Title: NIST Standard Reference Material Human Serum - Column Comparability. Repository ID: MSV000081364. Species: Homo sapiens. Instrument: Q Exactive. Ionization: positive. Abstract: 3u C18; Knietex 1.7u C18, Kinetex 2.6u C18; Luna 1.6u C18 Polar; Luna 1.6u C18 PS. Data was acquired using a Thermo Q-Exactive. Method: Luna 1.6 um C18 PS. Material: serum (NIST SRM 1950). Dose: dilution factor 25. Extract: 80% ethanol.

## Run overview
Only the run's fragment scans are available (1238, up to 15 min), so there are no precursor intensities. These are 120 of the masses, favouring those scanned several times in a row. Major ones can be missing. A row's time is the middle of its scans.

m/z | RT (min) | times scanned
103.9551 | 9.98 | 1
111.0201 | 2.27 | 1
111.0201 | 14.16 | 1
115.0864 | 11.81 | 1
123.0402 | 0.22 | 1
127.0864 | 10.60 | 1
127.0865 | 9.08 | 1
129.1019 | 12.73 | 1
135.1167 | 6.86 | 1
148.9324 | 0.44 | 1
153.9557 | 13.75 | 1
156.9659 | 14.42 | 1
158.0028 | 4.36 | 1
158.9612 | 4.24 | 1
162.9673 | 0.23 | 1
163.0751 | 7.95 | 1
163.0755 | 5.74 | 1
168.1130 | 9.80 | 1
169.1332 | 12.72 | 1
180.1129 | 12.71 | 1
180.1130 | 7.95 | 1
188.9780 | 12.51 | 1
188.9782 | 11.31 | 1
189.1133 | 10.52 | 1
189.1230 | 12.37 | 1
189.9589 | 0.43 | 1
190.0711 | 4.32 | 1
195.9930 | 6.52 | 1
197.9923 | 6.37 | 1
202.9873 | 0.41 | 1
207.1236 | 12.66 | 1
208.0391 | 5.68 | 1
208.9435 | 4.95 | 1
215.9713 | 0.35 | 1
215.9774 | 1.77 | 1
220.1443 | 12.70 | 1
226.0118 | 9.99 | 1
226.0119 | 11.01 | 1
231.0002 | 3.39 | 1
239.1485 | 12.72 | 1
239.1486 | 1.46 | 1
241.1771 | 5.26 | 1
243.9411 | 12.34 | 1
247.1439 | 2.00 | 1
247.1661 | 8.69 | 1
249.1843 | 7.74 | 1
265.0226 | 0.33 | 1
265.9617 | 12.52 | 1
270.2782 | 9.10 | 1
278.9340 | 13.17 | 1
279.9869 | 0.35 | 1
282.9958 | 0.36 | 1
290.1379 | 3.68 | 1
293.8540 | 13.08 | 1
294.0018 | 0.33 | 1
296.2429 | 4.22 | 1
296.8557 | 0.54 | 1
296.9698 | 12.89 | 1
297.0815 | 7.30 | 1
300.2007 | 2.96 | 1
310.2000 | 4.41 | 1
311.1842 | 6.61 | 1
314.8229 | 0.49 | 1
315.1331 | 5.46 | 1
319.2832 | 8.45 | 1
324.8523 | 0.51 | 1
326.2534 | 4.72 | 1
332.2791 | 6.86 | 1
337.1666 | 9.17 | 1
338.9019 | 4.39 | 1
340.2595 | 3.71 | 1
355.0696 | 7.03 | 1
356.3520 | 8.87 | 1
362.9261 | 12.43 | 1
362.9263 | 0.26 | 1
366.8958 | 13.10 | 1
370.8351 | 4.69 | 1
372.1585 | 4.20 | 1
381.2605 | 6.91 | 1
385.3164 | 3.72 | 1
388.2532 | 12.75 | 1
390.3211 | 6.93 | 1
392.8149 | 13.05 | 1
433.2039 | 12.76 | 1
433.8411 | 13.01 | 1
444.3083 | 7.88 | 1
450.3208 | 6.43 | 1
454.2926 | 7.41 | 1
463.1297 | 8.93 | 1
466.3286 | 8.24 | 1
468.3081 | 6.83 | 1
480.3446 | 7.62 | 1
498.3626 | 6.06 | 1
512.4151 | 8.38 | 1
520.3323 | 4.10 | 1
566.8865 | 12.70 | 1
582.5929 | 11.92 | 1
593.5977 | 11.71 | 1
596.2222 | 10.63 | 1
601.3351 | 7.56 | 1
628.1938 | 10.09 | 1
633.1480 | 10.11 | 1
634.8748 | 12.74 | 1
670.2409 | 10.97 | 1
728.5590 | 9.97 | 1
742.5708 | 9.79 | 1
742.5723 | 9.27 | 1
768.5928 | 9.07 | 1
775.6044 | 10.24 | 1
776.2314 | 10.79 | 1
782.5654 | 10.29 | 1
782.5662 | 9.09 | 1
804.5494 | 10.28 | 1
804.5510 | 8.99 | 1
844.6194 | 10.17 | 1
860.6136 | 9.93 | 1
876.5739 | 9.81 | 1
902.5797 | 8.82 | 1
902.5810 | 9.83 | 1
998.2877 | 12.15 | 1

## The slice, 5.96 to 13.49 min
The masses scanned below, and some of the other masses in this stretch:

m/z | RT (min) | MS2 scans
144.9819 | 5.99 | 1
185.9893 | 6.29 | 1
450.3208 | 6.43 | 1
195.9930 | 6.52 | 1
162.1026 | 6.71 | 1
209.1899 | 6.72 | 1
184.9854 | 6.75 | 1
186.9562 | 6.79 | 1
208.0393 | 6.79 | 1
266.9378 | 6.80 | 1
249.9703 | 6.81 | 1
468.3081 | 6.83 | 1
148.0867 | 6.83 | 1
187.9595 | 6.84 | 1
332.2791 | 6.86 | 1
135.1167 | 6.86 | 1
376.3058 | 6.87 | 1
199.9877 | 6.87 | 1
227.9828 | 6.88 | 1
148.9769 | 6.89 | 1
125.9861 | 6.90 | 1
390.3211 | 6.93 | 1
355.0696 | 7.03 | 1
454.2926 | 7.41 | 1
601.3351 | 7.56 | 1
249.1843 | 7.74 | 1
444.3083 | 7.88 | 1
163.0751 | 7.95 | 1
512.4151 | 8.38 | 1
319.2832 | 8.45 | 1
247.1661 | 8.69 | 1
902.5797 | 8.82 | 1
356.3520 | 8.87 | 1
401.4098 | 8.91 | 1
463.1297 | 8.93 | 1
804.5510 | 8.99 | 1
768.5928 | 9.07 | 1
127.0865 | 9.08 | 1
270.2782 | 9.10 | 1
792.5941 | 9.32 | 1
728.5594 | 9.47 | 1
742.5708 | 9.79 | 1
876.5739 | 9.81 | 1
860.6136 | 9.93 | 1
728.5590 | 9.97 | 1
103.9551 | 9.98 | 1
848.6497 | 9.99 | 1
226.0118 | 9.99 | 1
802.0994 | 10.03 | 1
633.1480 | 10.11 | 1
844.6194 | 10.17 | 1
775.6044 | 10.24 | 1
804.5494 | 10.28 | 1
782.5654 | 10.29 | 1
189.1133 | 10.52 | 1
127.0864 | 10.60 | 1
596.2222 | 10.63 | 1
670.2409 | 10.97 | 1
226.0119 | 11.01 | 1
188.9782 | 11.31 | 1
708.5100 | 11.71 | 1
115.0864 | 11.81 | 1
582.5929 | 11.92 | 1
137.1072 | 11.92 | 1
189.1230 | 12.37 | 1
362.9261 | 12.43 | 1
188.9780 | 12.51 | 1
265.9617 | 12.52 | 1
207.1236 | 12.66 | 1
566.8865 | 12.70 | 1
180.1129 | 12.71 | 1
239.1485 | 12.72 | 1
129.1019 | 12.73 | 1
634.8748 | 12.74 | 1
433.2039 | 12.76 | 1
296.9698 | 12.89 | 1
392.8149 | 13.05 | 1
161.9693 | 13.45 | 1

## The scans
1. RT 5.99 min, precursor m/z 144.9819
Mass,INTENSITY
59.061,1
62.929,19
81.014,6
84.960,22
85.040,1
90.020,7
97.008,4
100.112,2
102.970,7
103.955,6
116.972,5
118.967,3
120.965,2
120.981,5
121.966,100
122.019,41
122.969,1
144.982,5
Reads as inorganic or metal-containing ion. (p = 0.80)

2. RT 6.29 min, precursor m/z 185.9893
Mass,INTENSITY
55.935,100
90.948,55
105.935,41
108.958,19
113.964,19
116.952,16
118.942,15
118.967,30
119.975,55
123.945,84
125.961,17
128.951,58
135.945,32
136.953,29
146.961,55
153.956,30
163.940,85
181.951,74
Reads as inorganic or metal-containing ion. (p = 0.80)

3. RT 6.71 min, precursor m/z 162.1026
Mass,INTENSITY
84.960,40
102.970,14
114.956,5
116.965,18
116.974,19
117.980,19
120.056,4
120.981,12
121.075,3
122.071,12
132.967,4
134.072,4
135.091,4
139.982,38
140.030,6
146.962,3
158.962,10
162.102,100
Reads as inorganic or metal-containing ion. This scan alone may not settle the call. (p = 0.78)

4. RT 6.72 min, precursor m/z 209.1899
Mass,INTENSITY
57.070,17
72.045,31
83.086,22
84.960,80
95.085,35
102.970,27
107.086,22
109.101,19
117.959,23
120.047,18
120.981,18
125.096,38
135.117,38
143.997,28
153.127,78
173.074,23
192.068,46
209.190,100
Ion formula C14H25O+; adduct and structure open.

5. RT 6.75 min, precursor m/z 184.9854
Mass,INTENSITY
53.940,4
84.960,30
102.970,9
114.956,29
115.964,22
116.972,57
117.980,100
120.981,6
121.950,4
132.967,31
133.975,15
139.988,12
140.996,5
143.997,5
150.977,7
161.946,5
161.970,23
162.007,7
Reads as inorganic or metal-containing ion. (p = 0.80)

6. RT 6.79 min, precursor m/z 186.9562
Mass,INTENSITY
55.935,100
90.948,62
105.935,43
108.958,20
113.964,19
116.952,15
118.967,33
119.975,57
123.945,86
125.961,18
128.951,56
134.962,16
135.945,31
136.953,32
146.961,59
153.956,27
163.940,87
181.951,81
Reads as inorganic or metal-containing ion. (p = 0.80)

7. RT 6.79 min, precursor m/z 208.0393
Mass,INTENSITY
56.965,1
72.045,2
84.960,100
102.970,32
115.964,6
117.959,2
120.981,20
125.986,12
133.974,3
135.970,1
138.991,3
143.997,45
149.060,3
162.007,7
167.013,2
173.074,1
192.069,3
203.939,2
Probably not a sample metabolite as such: calcium adduct ion, CaC7H10N3O2+. (p = 0.80)

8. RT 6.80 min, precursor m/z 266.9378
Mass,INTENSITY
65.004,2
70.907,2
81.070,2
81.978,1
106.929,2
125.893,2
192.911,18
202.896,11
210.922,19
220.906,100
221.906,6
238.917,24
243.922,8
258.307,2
Reads as inorganic or metal-containing ion. (p = 0.80)

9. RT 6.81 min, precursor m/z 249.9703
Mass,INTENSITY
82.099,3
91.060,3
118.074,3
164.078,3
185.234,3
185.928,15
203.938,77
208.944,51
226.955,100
Reads as inorganic or metal-containing ion. (p = 0.80)

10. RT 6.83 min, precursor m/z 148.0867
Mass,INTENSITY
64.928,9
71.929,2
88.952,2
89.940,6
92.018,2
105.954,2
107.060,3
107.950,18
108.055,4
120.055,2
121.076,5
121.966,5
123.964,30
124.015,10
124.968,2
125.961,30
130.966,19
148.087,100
Ion formula probably C8H10N3+.

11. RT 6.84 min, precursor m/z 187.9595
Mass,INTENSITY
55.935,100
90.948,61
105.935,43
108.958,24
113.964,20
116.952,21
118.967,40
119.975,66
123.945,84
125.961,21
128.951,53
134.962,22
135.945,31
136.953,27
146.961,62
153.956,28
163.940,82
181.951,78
Reads as inorganic or metal-containing ion. (p = 0.80)

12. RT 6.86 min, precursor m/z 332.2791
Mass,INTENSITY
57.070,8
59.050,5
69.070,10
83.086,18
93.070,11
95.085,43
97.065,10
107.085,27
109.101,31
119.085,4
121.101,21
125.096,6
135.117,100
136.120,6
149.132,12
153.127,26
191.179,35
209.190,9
Likely formula C18H34O4 ([M+NH4]+, ion C18H38NO4+). (p = 0.89).
Possible structures for C18H34O4 [M+NH4]+ (probability): CC(C)CC(C)(C#CC(C)(CC(C)C)OCCO)OCCO 29%; none of these 71%
Peak formulas, by exact mass: m/z 57.070 C4H9+; m/z 59.050 C3H7O+; m/z 69.070 C5H9+; m/z 83.086 C6H11+; m/z 93.070 C7H9+; m/z 95.085 C7H11+; m/z 97.065 C6H9O+; m/z 107.085 C8H11+; m/z 109.101 C8H13+; m/z 121.101 C9H13+; m/z 125.096 C8H13O+; m/z 135.117 C10H15+; m/z 149.132 C11H17+; m/z 153.127 C10H17O+

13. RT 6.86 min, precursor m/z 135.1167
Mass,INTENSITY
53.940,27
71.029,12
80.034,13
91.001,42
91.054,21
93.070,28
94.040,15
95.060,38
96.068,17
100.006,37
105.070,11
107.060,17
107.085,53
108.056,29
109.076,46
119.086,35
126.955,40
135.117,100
Ion formula C10H15+; adduct and structure open. Possibly formed in the source.

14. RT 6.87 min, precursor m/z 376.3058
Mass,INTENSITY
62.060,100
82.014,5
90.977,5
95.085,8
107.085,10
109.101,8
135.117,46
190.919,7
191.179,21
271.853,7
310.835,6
Ion formula probably C20H42NO5+. (p = 0.76).
Possible structures for C20H41NO5 [M+H]+ (probability): CCC(O)C(C)OC(C)OC(C)CCCCCCCCC(=O)NCCO 11%; none of these 89%
Peak formulas, by exact mass: m/z 62.060 C2H8NO+; m/z 95.085 C7H11+; m/z 107.085 C8H11+; m/z 109.101 C8H13+; m/z 135.117 C10H15+; m/z 191.179 C14H23+

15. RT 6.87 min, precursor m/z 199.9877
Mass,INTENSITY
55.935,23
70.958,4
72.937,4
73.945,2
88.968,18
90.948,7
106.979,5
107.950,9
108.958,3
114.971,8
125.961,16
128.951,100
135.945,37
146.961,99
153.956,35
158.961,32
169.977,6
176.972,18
Reads as inorganic or metal-containing ion. (p = 0.80)

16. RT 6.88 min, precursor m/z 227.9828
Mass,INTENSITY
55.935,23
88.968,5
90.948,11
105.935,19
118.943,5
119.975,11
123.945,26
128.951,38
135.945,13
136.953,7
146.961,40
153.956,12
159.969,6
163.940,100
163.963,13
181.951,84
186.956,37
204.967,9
Reads as inorganic or metal-containing ion. (p = 0.80)

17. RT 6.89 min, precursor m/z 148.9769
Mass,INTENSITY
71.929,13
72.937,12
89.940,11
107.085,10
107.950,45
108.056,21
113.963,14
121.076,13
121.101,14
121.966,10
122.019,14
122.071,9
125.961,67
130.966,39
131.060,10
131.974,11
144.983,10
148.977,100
Reads as inorganic or metal-containing ion. (p = 0.80)

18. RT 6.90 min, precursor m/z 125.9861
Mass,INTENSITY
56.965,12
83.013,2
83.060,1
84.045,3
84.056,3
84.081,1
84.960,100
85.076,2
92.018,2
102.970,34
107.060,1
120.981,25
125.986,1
Probably not a sample metabolite as such: calcium adduct ion, CaC3H4NO2+. (p = 0.65)

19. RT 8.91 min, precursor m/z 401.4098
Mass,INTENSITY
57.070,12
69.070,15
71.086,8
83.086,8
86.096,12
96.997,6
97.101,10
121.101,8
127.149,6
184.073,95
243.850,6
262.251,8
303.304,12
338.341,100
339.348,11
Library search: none. Formula: undetermined.

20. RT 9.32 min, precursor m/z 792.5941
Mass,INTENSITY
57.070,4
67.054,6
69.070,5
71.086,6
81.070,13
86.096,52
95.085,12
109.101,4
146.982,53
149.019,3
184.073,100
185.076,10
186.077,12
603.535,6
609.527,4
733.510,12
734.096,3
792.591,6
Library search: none. Formula: undetermined.

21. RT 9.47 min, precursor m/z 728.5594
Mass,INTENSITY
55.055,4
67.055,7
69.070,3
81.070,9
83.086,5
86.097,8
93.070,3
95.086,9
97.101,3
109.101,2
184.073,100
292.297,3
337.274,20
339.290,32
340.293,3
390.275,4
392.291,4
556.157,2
Ion formula probably C41H79NO7P+. (p = 0.84).
Peak formulas, by exact mass: m/z 55.055 C4H7+; m/z 67.055 C5H7+; m/z 81.070 C6H9+; m/z 83.086 C6H11+; m/z 86.097 C5H12N+; m/z 95.086 C7H11+; m/z 184.073 C5H15NO4P+; m/z 337.274 C21H37O3+; m/z 339.290 C21H39O3+; m/z 392.291 C20H43NO4P+

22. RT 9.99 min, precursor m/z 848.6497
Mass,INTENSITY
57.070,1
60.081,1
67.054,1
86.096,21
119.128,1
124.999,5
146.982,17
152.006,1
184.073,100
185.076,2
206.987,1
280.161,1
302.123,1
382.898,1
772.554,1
Likely formula C50H90NO7P ([M+H]+, ion C50H91NO7P+). (p = 0.86).
Peak formulas, by exact mass: m/z 86.096 C5H12N+; m/z 124.999 C2H6O4P+; m/z 184.073 C5H15NO4P+

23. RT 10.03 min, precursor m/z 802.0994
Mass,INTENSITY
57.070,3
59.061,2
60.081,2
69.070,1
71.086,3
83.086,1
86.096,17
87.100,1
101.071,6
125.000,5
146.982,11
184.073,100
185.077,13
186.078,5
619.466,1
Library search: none. Formula: undetermined.

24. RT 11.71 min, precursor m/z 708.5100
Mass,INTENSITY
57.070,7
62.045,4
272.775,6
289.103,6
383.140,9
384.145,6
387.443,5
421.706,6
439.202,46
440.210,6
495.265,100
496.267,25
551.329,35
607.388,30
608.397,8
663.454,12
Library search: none. Formula: undetermined. Precursor loses C2H7N to 663.454.

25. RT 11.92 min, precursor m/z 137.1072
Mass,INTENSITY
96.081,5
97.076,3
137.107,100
Ion formula C8H13N2+; adduct and structure open. This scan alone may not settle the call. (p = 0.98).
Peak formulas, by exact mass: m/z 96.081 C6H10N+ (C2H3N lost); m/z 97.076 C5H9N2+ (C3H4 lost); m/z 137.107 precursor

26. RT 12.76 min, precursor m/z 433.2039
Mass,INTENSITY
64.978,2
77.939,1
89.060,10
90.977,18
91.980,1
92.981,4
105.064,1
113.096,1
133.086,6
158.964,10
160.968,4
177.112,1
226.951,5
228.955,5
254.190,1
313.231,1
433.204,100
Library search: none. Formula: undetermined.

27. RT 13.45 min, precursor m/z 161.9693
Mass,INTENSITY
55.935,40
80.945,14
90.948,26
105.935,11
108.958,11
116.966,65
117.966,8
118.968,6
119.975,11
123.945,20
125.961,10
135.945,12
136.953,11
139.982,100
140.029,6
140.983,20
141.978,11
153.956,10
Reads as inorganic or metal-containing ion. (p = 0.80)

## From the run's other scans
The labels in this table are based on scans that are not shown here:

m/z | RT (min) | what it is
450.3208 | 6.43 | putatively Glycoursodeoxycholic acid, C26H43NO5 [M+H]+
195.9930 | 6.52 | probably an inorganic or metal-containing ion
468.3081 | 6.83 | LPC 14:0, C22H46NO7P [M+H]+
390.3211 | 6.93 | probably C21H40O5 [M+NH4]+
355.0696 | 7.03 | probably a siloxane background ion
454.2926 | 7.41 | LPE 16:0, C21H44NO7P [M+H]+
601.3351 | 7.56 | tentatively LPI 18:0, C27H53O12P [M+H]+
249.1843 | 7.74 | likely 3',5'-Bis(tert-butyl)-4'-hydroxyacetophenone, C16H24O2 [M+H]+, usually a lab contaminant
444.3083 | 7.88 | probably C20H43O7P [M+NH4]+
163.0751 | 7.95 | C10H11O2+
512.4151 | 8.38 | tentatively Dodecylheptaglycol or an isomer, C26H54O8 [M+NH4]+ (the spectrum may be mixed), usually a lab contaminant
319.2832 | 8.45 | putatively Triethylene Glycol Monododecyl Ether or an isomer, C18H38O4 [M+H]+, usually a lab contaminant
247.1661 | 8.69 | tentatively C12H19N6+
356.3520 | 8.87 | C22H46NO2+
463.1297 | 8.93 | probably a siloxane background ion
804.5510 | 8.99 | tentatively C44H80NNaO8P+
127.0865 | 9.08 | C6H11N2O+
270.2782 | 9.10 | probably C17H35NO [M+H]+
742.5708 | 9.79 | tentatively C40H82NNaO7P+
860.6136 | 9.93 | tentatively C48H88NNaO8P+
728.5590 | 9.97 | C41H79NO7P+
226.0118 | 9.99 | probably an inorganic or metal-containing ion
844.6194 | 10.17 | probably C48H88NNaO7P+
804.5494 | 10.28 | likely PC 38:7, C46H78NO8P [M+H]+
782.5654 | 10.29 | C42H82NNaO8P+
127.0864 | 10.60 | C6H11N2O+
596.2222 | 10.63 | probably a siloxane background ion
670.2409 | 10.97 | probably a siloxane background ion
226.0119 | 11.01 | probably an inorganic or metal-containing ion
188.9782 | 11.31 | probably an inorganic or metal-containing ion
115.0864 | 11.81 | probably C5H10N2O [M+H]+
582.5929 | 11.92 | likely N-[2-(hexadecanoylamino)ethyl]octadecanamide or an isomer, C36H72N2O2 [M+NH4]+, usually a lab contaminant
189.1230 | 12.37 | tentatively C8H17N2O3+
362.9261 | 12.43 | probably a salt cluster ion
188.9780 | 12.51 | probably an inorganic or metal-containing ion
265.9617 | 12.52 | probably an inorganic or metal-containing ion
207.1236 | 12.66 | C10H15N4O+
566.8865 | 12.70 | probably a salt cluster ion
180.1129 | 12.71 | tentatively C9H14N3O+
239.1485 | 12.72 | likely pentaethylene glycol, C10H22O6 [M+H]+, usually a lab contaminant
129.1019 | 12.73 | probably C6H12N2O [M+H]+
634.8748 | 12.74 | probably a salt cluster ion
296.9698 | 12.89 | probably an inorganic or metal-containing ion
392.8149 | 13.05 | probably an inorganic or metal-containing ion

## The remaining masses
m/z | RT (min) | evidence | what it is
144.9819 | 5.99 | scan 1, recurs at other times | probably an inorganic or metal-containing ion (perhaps background, or a peak's tail)
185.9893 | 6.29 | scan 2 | probably an inorganic or metal-containing ion
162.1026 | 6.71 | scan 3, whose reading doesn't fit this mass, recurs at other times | no label (perhaps background, or a peak's tail)
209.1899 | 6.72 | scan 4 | probably C14H25O+
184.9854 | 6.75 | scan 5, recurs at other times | probably an inorganic or metal-containing ion (perhaps background, or a peak's tail)
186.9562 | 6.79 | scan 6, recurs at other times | probably an inorganic or metal-containing ion (perhaps background, or a peak's tail)
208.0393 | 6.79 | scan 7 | probably a calcium adduct ion
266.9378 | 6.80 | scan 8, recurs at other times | probably an inorganic or metal-containing ion (perhaps background, or a peak's tail)
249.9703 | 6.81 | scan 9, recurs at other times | probably an inorganic or metal-containing ion (perhaps background, or a peak's tail)
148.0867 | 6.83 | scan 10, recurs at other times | tentatively C8H10N3+ (perhaps background, or a peak's tail)
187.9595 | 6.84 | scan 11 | probably an inorganic or metal-containing ion
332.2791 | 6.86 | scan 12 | probably C18H34O4 [M+NH4]+
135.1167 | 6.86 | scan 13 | probably C10H15+
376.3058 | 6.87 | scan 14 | tentatively C20H42NO5+
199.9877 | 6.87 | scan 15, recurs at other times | probably an inorganic or metal-containing ion (perhaps background, or a peak's tail)
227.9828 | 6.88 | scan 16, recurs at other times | probably an inorganic or metal-containing ion (perhaps background, or a peak's tail)
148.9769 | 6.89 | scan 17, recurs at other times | probably an inorganic or metal-containing ion (perhaps background, or a peak's tail)
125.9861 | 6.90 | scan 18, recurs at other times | probably a calcium adduct ion (perhaps background, or a peak's tail)
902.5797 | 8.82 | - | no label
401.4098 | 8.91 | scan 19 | no label
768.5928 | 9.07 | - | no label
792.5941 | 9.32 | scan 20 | no label
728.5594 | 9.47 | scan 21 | tentatively C41H79NO7P+
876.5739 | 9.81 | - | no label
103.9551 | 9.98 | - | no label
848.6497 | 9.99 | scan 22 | probably C50H90NO7P [M+H]+
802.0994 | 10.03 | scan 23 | no label
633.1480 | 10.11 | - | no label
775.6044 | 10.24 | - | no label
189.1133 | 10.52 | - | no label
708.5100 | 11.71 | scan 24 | no label
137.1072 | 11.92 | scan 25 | probably C8H13N2+
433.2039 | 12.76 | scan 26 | no label
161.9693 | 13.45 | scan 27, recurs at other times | probably an inorganic or metal-containing ion (perhaps background, or a peak's tail)